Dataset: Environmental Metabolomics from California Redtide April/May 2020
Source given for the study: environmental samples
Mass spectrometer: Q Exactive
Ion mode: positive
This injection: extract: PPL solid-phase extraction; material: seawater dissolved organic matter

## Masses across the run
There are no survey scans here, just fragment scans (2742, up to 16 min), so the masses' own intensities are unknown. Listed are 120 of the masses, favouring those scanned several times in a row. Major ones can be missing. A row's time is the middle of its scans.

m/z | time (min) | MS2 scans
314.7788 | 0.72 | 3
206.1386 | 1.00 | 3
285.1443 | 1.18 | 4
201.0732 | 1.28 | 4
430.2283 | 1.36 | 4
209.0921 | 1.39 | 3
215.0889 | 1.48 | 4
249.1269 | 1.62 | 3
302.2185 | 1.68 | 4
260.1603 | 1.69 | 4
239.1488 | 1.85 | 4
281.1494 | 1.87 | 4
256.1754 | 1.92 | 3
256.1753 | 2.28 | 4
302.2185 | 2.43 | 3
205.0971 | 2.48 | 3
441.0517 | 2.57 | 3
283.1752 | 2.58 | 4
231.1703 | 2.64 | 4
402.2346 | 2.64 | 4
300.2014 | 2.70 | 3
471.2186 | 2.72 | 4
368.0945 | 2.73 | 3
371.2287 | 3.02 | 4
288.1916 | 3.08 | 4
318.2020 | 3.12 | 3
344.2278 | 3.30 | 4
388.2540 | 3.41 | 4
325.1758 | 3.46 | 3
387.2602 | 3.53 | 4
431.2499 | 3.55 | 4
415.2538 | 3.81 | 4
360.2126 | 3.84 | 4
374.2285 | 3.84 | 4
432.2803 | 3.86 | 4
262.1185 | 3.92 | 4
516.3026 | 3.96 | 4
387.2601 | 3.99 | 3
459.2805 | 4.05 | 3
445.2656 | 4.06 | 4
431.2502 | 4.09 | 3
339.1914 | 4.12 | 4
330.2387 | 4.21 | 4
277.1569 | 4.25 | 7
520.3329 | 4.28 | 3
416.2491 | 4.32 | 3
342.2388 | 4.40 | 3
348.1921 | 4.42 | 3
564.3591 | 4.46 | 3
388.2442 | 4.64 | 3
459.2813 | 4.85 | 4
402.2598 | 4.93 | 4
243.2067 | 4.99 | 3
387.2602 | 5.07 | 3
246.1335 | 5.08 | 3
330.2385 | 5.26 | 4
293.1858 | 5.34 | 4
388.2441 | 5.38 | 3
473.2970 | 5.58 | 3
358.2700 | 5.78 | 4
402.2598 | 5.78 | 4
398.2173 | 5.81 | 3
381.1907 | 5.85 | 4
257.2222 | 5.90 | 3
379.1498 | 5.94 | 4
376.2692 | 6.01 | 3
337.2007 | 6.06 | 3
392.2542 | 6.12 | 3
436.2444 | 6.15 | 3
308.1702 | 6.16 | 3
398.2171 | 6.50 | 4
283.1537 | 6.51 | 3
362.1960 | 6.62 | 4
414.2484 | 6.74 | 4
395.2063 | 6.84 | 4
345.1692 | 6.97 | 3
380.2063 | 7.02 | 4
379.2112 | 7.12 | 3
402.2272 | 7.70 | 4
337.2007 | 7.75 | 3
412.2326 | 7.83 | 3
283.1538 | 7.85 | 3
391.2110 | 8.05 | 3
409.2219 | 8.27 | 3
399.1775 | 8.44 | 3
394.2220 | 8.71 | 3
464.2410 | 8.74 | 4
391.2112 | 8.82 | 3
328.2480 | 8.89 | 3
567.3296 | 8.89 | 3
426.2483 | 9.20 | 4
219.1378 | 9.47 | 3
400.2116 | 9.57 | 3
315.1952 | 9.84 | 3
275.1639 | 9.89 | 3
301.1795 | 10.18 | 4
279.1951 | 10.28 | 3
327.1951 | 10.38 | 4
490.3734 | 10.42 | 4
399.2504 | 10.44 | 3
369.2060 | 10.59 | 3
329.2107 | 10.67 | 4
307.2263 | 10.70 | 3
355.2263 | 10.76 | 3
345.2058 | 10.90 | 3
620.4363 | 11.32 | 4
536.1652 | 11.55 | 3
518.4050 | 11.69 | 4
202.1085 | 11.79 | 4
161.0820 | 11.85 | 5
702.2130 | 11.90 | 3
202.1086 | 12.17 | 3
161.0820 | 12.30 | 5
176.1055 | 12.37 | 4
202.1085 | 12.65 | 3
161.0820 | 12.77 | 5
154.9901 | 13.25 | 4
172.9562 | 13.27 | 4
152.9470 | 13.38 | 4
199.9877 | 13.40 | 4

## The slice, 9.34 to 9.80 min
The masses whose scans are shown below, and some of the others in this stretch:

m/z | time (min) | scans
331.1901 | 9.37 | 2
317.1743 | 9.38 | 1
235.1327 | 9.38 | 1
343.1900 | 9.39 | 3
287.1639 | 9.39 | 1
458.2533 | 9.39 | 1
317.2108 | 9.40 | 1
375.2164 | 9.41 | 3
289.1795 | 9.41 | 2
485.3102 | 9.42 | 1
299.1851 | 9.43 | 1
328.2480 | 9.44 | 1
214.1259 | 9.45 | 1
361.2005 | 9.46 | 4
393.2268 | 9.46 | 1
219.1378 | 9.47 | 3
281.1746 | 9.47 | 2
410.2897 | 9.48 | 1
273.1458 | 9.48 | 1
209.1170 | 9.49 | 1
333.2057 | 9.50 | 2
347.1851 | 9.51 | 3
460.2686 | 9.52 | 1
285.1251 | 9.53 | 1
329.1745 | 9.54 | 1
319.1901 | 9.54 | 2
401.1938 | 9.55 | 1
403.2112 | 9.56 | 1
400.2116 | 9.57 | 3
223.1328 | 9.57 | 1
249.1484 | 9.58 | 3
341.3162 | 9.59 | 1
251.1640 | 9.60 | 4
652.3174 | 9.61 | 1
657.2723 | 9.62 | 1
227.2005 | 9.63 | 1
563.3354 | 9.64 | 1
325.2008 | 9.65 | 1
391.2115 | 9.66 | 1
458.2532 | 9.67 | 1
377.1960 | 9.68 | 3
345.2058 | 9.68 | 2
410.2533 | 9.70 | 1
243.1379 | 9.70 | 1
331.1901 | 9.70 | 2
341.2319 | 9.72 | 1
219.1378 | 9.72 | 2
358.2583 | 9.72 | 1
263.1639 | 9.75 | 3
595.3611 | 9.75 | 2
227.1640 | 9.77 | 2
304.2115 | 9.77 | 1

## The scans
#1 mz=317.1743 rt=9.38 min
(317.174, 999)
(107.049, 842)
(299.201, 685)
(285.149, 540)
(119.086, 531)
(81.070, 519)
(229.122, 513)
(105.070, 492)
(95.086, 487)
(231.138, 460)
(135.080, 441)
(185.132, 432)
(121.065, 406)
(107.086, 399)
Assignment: Composition C19H25O4+; not identified further. Estimated probability 1.00.
Peak assignments:
317.174 C19H25O4+ (precursor)
285.149 C18H21O3+ (loss of CH4O)
231.138 C15H19O2+ (loss of C4H6O2)
229.122 C15H17O2+ (loss of C4H8O2)
185.132 C14H17+
121.065 C8H9O+
119.086 C9H11+
107.086 C8H11+
107.049 C7H7O+
105.070 C8H9+
95.086 C7H11+
81.070 C6H9+

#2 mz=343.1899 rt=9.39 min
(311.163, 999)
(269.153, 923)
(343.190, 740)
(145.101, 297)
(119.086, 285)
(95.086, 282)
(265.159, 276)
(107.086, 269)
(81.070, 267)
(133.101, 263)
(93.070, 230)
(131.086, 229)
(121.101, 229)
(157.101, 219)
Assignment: Composition C21H27O4+; not identified further. Estimated probability 1.00.
Peak assignments:
343.190 C21H27O4+ (precursor)
311.163 C20H23O3+ (loss of CH4O)
269.153 C18H21O2+ (loss of C3H6O2)
265.159 C19H21O+ (loss of C2H6O3)
157.101 C12H13+
119.086 C9H11+
107.086 C8H11+
95.086 C7H11+
93.070 C7H9+
81.070 C6H9+

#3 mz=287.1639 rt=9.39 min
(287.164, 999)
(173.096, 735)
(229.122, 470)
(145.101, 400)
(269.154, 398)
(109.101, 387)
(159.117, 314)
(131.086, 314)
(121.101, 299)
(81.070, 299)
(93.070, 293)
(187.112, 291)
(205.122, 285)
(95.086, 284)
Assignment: Composition C18H23O3+; not identified further. Estimated probability 1.00.
Peak assignments:
287.164 C18H23O3+ (precursor)
269.154 C18H21O2+ (loss of H2O)
229.122 C15H17O2+ (loss of C3H6O)
205.122 C13H17O2+ (loss of C5H6O)
187.112 C13H15O+
173.096 C12H13O+
159.117 C12H15+
109.101 C8H13+
95.086 C7H11+
93.070 C7H9+
81.070 C6H9+

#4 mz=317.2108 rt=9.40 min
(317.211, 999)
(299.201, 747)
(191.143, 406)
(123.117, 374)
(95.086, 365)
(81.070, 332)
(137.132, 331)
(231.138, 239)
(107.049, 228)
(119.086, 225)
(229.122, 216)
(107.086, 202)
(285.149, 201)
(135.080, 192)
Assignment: Composition C20H29O3+; not identified further. Estimated probability 1.00.
Peak assignments:
317.211 C20H29O3+ (precursor)
299.201 C20H27O2+ (loss of H2O)
231.138 C15H19O2+ (loss of C5H10O)
229.122 C15H17O2+ (loss of C5H12O)
191.143 C13H19O+
137.132 C10H17+
123.117 C9H15+
119.086 C9H11+
107.086 C8H11+
107.049 C7H7O+
95.086 C7H11+
81.070 C6H9+

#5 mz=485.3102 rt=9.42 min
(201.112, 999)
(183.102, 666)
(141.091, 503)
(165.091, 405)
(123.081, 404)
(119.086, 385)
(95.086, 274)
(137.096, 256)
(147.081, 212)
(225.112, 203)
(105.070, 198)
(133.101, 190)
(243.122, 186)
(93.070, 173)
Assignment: Likely formula C26H44O8 ([M+H]+, ion C26H45O8+). Estimated probability 0.94.
Peak assignments:
243.122 C12H19O5+
225.112 C12H17O4+
201.112 C10H17O4+
183.102 C10H15O3+
165.091 C10H13O2+
147.081 C10H11O+
141.091 C8H13O2+
137.096 C9H13O+
119.086 C9H11+
105.070 C8H9+
95.086 C7H11+
93.070 C7H9+

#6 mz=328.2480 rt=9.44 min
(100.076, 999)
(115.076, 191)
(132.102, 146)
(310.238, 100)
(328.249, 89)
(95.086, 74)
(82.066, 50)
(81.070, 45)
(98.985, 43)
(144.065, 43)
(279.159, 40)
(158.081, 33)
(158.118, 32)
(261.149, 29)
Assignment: Composition C18H34NO4+; not identified further. Estimated probability 1.00.
Peak assignments:
328.249 C18H34NO4+ (precursor)
310.238 C18H32NO3+ (loss of H2O)
144.065 C6H10NO3+
132.102 C6H14NO2+
115.076 C6H11O2+
100.076 C5H10NO+
95.086 C7H11+
82.066 C5H8N+
81.070 C6H9+

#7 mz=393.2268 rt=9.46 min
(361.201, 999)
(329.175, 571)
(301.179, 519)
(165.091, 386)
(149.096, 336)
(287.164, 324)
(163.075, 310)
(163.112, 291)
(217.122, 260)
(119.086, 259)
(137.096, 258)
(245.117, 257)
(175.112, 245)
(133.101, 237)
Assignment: Composition C22H33O6+; not identified further. Estimated probability 0.97.
Peak assignments:
361.201 C21H29O5+ (loss of CH4O)
329.175 C20H25O4+
301.179 C19H25O3+ (loss of C3H8O3)
287.164 C18H23O3+
245.117 C15H17O3+
217.122 C14H17O2+
175.112 C12H15O+
165.091 C10H13O2+
163.112 C11H15O+
163.075 C10H11O2+
137.096 C9H13O+
119.086 C9H11+

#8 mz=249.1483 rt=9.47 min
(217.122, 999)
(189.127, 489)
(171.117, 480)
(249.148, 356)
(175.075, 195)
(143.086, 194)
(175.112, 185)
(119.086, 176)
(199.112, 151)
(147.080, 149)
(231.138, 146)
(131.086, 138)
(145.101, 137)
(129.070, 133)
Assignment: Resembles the [M+H]+ spectrum of a known compound (CC1C(=O)OC2C1CCC1(C)C(=O)C(=O)C(O)C(C)C21, m/z 281.1384); the precursor differs by -O2. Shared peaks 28, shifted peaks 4. That gives C15H20O3 ([M+H]+). The scaffold is a hypothesis.
Peak assignments:
249.148 C15H21O3+ (precursor)
231.138 C15H19O2+ (loss of H2O)
217.122 C14H17O2+ (loss of CH4O)
199.112 C14H15O+
189.127 C13H17O+ (loss of C2H4O2)
175.112 C12H15O+ (loss of C3H6O2)
175.075 C11H11O2+ (loss of C4H10O)
171.117 C13H15+ (loss of C2H6O3)
147.080 C10H11O+
143.086 C11H11+
129.070 C10H9+
119.086 C9H11+

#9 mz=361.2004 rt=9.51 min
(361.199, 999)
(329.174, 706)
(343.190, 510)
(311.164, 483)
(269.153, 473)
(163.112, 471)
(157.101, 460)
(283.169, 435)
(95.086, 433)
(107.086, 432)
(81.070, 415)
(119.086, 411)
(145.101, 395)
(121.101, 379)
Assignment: Composition C21H29O5+; not identified further. Estimated probability 1.00.
Peak assignments:
361.199 C21H29O5+ (precursor)
343.190 C21H27O4+ (loss of H2O)
329.174 C20H25O4+ (loss of CH4O)
311.164 C20H23O3+
283.169 C19H23O2+ (loss of C2H6O3)
269.153 C18H21O2+ (loss of C3H8O3)
163.112 C11H15O+
157.101 C12H13+
119.086 C9H11+
107.086 C8H11+
95.086 C7H11+
81.070 C6H9+

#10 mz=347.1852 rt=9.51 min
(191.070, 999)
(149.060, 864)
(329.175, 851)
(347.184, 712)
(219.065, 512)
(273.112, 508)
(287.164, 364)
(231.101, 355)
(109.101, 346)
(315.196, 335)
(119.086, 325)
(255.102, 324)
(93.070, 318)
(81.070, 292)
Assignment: Composition C20H27O5+; not identified further. Estimated probability 0.99.
Peak assignments:
347.184 C20H27O5+ (precursor)
329.175 C20H25O4+ (loss of H2O)
287.164 C18H23O3+ (loss of C2H4O2)
273.112 C16H17O4+ (loss of C4H10O)
231.101 C14H15O3+
219.065 C12H11O4+
191.070 C11H11O3+
149.060 C9H9O2+
119.086 C9H11+
109.101 C8H13+
93.070 C7H9+
81.070 C6H9+

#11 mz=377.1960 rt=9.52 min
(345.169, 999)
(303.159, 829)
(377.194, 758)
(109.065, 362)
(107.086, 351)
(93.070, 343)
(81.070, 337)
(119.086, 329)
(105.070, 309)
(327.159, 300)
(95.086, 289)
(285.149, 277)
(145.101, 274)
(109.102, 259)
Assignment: Likely formula C21H28O6 ([M+H]+, ion C21H29O6+). Estimated probability 0.84.
Peak assignments:
377.194 C21H29O6+ (precursor)
345.169 C20H25O5+ (loss of CH4O)
327.159 C20H23O4+
303.159 C18H23O4+ (loss of C3H6O2)
285.149 C18H21O3+ (loss of C3H8O3)
119.086 C9H11+
109.102 C8H13+
109.065 C7H9O+
107.086 C8H11+
105.070 C8H9+
95.086 C7H11+
93.070 C7H9+
81.070 C6H9+

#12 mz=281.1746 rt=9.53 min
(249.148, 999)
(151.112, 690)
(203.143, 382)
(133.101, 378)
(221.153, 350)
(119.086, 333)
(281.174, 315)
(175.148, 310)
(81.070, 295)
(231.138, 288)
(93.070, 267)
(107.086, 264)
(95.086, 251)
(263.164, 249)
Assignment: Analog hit: a known compound | COC(=O)C1=CC(O)C23OOC1CC2(C)CCC3C(C)C | [M+H]+ | delta -15.9949 | -O. 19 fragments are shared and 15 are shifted. That gives C16H24O4 ([M+H]+). The formula is firmer than the structure.
Peak assignments:
281.174 C16H25O4+ (precursor)
263.164 C16H23O3+ (loss of H2O)
249.148 C15H21O3+ (loss of CH4O)
231.138 C15H19O2+
203.143 C14H19O+ (loss of C2H6O3)
175.148 C13H19+
119.086 C9H11+
107.086 C8H11+
95.086 C7H11+
93.070 C7H9+
81.070 C6H9+

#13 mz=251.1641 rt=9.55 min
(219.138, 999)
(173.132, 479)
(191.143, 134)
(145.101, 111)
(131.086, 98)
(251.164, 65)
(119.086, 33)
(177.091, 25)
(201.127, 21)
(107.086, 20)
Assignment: Likely formula C15H22O3 ([M+H]+, ion C15H23O3+). Estimated probability 0.96.
Structure candidates for C15H22O3 [M+H]+, most likely first:
C=C1C2CCC(C)(C)C1CCC(=O)C2C(=O)OC (0.06)
3-(2-adamantyl)-2-(methoxymethyl)prop-2-enoic acid, COCC(=CC1C2CC3CC(C2)CC1C3)C(=O)O (0.04)
not listed (0.90)
Peak assignments:
251.164 C15H23O3+ (precursor)
219.138 C14H19O2+ (loss of CH4O)
191.143 C13H19O+ (loss of C2H4O2)
173.132 C13H17+ (loss of C2H6O3)

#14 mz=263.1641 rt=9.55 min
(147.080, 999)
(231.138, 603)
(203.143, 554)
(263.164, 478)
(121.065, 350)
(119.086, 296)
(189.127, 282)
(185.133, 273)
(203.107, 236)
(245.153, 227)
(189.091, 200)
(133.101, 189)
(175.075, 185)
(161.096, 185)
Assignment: Composition C16H23O3+; not identified further. Estimated probability 1.00.
Peak assignments:
263.164 C16H23O3+ (precursor)
245.153 C16H21O2+ (loss of H2O)
231.138 C15H19O2+ (loss of CH4O)
203.143 C14H19O+ (loss of C2H4O2)
203.107 C13H15O2+ (loss of C3H8O)
189.127 C13H17O+ (loss of C3H6O2)
189.091 C12H13O2+ (loss of C4H10O)
185.133 C14H17+ (loss of C2H6O3)
175.075 C11H11O2+ (loss of C5H12O)
161.096 C11H13O+
147.080 C10H11O+
121.065 C8H9O+
119.086 C9H11+

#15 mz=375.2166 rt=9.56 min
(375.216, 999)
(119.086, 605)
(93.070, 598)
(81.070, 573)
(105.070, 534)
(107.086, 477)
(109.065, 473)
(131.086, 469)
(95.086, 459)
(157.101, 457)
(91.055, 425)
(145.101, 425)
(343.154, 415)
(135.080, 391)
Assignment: Composition C22H31O5+; not identified further. Estimated probability 1.00.
Peak assignments:
375.216 C22H31O5+ (precursor)
157.101 C12H13+
119.086 C9H11+
109.065 C7H9O+
107.086 C8H11+
105.070 C8H9+
95.086 C7H11+
93.070 C7H9+
91.055 C7H7+
81.070 C6H9+

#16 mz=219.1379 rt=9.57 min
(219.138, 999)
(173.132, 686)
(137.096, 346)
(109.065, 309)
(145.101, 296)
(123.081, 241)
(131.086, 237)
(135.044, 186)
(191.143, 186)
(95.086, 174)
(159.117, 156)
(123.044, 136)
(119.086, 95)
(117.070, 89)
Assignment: Composition C14H19O2+; not identified further. Estimated probability 0.99.
Peak assignments:
219.138 C14H19O2+ (precursor)
191.143 C13H19O+ (loss of CO)
173.132 C13H17+ (loss of CH2O2)
159.117 C12H15+ (loss of C2H4O2)
137.096 C9H13O+ (loss of C5H6O)
135.044 C8H7O2+ (loss of C6H12)
123.044 C7H7O2+ (loss of C7H12)
119.086 C9H11+
117.070 C9H9+
109.065 C7H9O+
95.086 C7H11+

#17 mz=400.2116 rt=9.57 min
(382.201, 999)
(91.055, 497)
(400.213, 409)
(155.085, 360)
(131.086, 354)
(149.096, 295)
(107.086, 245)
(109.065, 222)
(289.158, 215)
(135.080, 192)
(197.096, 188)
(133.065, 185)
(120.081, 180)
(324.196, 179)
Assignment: Composition C23H30NO5+; not identified further. Estimated probability 0.99.
Peak assignments:
400.213 C23H30NO5+ (precursor)
382.201 C23H28NO4+ (loss of H2O)
324.196 C21H26NO2+ (loss of C2H4O3)
289.158 C21H21O+
197.096 C14H13O+
155.085 C12H11+
133.065 C9H9O+
120.081 C8H10N+
109.065 C7H9O+
107.086 C8H11+
91.055 C7H7+

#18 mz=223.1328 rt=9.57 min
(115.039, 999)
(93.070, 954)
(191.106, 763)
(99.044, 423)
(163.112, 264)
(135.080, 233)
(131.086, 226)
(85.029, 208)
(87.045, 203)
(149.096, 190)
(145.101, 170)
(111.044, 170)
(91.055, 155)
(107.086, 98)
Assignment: Composition C13H19O3+; not identified further. Estimated probability 1.00.
Peak assignments:
191.106 C12H15O2+ (loss of CH4O)
163.112 C11H15O+ (loss of C2H4O2)
115.039 C5H7O3+
111.044 C6H7O2+
107.086 C8H11+
99.044 C5H7O2+
93.070 C7H9+
91.055 C7H7+
87.045 C4H7O2+
85.029 C4H5O2+

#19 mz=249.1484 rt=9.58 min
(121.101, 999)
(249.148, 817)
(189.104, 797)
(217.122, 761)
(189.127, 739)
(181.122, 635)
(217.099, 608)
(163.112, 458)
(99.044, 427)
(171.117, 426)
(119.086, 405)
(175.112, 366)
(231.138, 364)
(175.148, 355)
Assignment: Composition C15H21O3+; not identified further. Estimated probability 1.00.
Peak assignments:
249.148 C15H21O3+ (precursor)
231.138 C15H19O2+ (loss of H2O)
217.122 C14H17O2+ (loss of CH4O)
189.127 C13H17O+ (loss of C2H4O2)
181.122 C11H17O2+ (loss of C4H4O)
175.148 C13H19+ (loss of C2H2O3)
175.112 C12H15O+ (loss of C3H6O2)
171.117 C13H15+ (loss of C2H6O3)
163.112 C11H15O+ (loss of C4H6O2)
119.086 C9H11+
99.044 C5H7O2+

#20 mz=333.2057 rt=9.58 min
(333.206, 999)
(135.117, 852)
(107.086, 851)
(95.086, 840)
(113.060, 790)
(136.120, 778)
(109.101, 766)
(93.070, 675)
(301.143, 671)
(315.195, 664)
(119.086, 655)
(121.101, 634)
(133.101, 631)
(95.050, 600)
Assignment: Composition C20H29O4+; not identified further. Estimated probability 1.00.
Peak assignments:
333.206 C20H29O4+ (precursor)
315.195 C20H27O3+ (loss of H2O)
135.117 C10H15+
119.086 C9H11+
113.060 C6H9O2+
109.101 C8H13+
107.086 C8H11+
95.086 C7H11+
95.050 C6H7O+
93.070 C7H9+

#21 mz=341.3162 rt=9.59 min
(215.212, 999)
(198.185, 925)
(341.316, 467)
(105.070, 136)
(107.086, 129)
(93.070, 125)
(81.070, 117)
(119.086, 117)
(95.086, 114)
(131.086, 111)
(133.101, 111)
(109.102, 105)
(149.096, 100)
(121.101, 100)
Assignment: Likely formula C20H40N2O2 ([M+H]+, ion C20H41N2O2+). Estimated probability 0.89.
Structure candidates for C20H40N2O2 [M+H]+, most likely first:
N-[4-(octanoylamino)butyl]octanamide, CCCCCCCC(=O)NCCCCNC(=O)CCCCCCC (0.17)
not listed (0.83)
Peak assignments:
341.316 C20H41N2O2+ (precursor)
215.212 C12H27N2O+
198.185 C12H24NO+
119.086 C9H11+
109.102 C8H13+
107.086 C8H11+
105.070 C8H9+
95.086 C7H11+
93.070 C7H9+
81.070 C6H9+

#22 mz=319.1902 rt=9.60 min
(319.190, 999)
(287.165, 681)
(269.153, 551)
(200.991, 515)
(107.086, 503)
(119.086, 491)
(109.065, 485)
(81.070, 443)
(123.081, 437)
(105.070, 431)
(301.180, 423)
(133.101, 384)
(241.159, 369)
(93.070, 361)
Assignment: Composition C19H27O4+; not identified further. Estimated probability 1.00.
Peak assignments:
319.190 C19H27O4+ (precursor)
301.180 C19H25O3+ (loss of H2O)
287.165 C18H23O3+ (loss of CH4O)
269.153 C18H21O2+
241.159 C17H21O+ (loss of C2H6O3)
119.086 C9H11+
109.065 C7H9O+
107.086 C8H11+
105.070 C8H9+
93.070 C7H9+
81.070 C6H9+

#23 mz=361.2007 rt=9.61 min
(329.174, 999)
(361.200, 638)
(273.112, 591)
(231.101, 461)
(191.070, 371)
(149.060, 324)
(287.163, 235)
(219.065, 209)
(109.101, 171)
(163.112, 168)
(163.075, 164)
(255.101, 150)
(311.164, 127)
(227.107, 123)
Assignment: Composition C21H29O5+; not identified further. Estimated probability 1.00.
Peak assignments:
361.200 C21H29O5+ (precursor)
329.174 C20H25O4+ (loss of CH4O)
311.164 C20H23O3+
287.163 C18H23O3+ (loss of C3H6O2)
273.112 C16H17O4+ (loss of C5H12O)
231.101 C14H15O3+
227.107 C15H15O2+
219.065 C12H11O4+
191.070 C11H11O3+
163.112 C11H15O+
163.075 C10H11O2+
149.060 C9H9O2+
109.101 C8H13+

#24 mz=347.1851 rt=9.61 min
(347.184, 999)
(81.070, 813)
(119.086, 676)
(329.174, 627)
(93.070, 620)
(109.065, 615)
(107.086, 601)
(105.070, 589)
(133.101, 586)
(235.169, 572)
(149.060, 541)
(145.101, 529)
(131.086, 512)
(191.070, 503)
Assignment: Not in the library, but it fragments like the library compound (CC(=O)OCC(=CC(=O)O)CCC1=C(C)CC(=O)C2C(C)(C)CCCC12C) offset by -30.0470 = -C2H6. (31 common, 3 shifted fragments) Ion C20H27O5+, neutral C20H26O5. The formula is firmer than the structure.
Peak assignments:
347.184 C20H27O5+ (precursor)
119.086 C9H11+
109.065 C7H9O+
107.086 C8H11+
105.070 C8H9+
93.070 C7H9+
81.070 C6H9+

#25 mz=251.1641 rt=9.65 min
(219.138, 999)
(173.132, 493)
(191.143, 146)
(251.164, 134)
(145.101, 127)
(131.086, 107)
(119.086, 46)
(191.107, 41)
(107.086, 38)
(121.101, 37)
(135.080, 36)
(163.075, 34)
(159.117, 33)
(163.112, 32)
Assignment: Likely formula C15H22O3 ([M+H]+, ion C15H23O3+). Estimated probability 0.94.
Structure candidates for C15H22O3 [M+H]+, most likely first:
C=C1C2CCC(C)(C)C1CCC(=O)C2C(=O)OC (0.06)
3-(2-adamantyl)-2-(methoxymethyl)prop-2-enoic acid, COCC(=CC1C2CC3CC(C2)CC1C3)C(=O)O (0.04)
not listed (0.90)
Peak assignments:
251.164 C15H23O3+ (precursor)
219.138 C14H19O2+ (loss of CH4O)
191.143 C13H19O+ (loss of C2H4O2)
191.107 C12H15O2+ (loss of C3H8O)
173.132 C13H17+ (loss of C2H6O3)
119.086 C9H11+

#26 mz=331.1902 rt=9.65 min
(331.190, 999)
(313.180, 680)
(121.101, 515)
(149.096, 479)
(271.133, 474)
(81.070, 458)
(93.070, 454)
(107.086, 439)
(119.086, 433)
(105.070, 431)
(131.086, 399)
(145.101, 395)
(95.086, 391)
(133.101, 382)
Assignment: Composition C20H27O4+; not identified further. Estimated probability 1.00.
Peak assignments:
331.190 C20H27O4+ (precursor)
313.180 C20H25O3+ (loss of H2O)
271.133 C17H19O3+ (loss of C3H8O)
119.086 C9H11+
107.086 C8H11+
105.070 C8H9+
95.086 C7H11+
93.070 C7H9+
81.070 C6H9+

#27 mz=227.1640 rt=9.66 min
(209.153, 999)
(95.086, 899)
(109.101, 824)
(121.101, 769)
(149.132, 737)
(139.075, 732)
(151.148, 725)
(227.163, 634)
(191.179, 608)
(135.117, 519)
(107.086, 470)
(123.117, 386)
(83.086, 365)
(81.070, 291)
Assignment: Composition C13H23O3+; not identified further. Estimated probability 1.00.
Peak assignments:
227.163 C13H23O3+ (precursor)
209.153 C13H21O2+ (loss of H2O)
151.148 C11H19+ (loss of C2H4O3)
149.132 C11H17+ (loss of C2H6O3)
139.075 C8H11O2+ (loss of C5H12O)
135.117 C10H15+ (loss of C3H8O3)
123.117 C9H15+
109.101 C8H13+
107.086 C8H11+
95.086 C7H11+
83.086 C6H11+
81.070 C6H9+

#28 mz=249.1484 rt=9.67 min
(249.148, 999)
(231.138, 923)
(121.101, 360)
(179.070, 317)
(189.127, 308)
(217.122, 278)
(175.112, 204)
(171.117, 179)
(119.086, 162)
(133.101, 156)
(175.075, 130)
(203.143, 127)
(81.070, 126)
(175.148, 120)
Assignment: Likely formula C15H20O3 ([M+H]+, ion C15H21O3+). Estimated probability 0.73.
Peak assignments:
249.148 C15H21O3+ (precursor)
231.138 C15H19O2+ (loss of H2O)
217.122 C14H17O2+ (loss of CH4O)
203.143 C14H19O+ (loss of CH2O2)
189.127 C13H17O+ (loss of C2H4O2)
179.070 C10H11O3+ (loss of C5H10)
175.148 C13H19+ (loss of C2H2O3)
175.112 C12H15O+ (loss of C3H6O2)
175.075 C11H11O2+ (loss of C4H10O)
171.117 C13H15+ (loss of C2H6O3)
119.086 C9H11+
81.070 C6H9+

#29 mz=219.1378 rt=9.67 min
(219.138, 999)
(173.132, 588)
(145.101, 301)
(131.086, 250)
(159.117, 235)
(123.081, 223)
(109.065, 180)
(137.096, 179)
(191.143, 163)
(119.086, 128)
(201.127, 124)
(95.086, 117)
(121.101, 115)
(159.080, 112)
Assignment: Composition C14H19O2+; not identified further. Estimated probability 1.00.
Peak assignments:
219.138 C14H19O2+ (precursor)
201.127 C14H17O+ (loss of H2O)
191.143 C13H19O+ (loss of CO)
173.132 C13H17+ (loss of CH2O2)
159.117 C12H15+ (loss of C2H4O2)
159.080 C11H11O+ (loss of C3H8O)
137.096 C9H13O+ (loss of C5H6O)
119.086 C9H11+
109.065 C7H9O+
95.086 C7H11+

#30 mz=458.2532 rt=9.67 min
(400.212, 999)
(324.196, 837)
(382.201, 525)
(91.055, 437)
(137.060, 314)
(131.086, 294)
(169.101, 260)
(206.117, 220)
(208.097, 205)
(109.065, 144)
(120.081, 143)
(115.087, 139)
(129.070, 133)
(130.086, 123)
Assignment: Composition C26H36NO6+; not identified further. Estimated probability 0.93.
Peak assignments:
400.212 C23H30NO5+ (loss of C3H6O)
382.201 C23H28NO4+ (loss of C3H8O2)
324.196 C21H26NO2+
208.097 C11H14NO3+
206.117 C12H16NO2+
169.101 C13H13+
137.060 C8H9O2+
130.086 C6H12NO2+
129.070 C10H9+
120.081 C8H10N+
109.065 C7H9O+
91.055 C7H7+

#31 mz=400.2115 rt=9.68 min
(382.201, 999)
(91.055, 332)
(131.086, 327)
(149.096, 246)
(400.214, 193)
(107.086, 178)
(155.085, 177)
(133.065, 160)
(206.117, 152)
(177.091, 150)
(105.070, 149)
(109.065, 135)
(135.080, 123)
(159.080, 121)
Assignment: Composition C23H30NO5+; not identified further. Estimated probability 0.99.
Peak assignments:
400.214 C23H30NO5+ (precursor)
382.201 C23H28NO4+ (loss of H2O)
206.117 C12H16NO2+
177.091 C11H13O2+
159.080 C11H11O+
155.085 C12H11+
133.065 C9H9O+
109.065 C7H9O+
107.086 C8H11+
105.070 C8H9+
91.055 C7H7+

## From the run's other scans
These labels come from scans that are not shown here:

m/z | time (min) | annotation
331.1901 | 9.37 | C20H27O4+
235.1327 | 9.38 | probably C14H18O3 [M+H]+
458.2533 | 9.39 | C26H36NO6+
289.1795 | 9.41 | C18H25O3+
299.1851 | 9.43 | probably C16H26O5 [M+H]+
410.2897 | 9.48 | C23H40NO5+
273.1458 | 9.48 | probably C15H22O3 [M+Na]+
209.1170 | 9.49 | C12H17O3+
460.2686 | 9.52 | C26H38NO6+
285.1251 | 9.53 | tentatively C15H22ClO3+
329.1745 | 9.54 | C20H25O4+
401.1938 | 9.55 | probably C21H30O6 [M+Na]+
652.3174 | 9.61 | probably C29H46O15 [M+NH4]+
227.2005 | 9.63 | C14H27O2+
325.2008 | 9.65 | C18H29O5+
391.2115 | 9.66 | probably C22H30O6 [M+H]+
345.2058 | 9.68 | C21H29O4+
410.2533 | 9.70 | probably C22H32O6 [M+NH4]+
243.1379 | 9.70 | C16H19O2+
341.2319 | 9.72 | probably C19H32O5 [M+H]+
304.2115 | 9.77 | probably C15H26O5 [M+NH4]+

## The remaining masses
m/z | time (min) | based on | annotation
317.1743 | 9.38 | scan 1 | C19H25O4+
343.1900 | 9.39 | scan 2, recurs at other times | C21H27O4+ (perhaps background, or a peak's tail)
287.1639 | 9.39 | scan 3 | C18H23O3+
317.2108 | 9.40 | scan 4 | C20H29O3+
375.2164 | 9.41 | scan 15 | C22H31O5+
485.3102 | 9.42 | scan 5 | probably C26H44O8 [M+H]+
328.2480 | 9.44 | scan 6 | C18H34NO4+
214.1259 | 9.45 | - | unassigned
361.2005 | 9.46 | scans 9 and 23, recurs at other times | C21H29O5+ (perhaps background, or a peak's tail)
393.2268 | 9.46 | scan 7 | C22H33O6+
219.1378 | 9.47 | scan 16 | C14H19O2+
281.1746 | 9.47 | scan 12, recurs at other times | probably C16H24O4 [M+H]+ (perhaps background, or a peak's tail)
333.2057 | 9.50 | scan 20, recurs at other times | C20H29O4+ (perhaps background, or a peak's tail)
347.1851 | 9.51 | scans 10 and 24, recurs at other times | C20H27O5+ (perhaps background, or a peak's tail)
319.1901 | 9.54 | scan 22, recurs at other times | C19H27O4+ (perhaps background, or a peak's tail)
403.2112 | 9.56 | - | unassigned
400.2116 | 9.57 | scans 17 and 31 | C23H30NO5+
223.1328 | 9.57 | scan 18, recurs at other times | C13H19O3+ (perhaps background, or a peak's tail)
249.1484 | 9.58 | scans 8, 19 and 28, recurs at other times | probably C15H20O3 [M+H]+ (perhaps background, or a peak's tail)
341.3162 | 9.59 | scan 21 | probably C20H40N2O2 [M+H]+
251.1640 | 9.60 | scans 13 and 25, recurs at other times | probably C15H22O3 [M+H]+ (perhaps background, or a peak's tail)
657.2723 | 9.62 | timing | probably [M+Na]+ of the molecule that gives 652.3174 (C29H46O15)
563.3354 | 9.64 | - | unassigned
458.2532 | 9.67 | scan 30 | C26H36NO6+
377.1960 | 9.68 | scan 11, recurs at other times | probably C21H28O6 [M+H]+ (perhaps background, or a peak's tail)
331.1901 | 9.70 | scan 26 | C20H27O4+
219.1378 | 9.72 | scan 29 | C14H19O2+
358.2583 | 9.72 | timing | probably [M+NH4]+ of the molecule that gives 341.2319 (C19H32O5)
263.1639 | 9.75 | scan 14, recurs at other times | C16H23O3+ (perhaps background, or a peak's tail)
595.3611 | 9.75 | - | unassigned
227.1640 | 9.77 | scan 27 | C13H23O3+

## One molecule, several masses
- At 9.61 min, 2 masses probably come from one molecule, C29H46O15: 652.3174 [M+NH4]+ and 657.2723 [M+Na]+.
- At 9.72 min, 2 masses probably come from one molecule, C19H32O5: 341.2319 [M+H]+ and 358.2583 [M+NH4]+.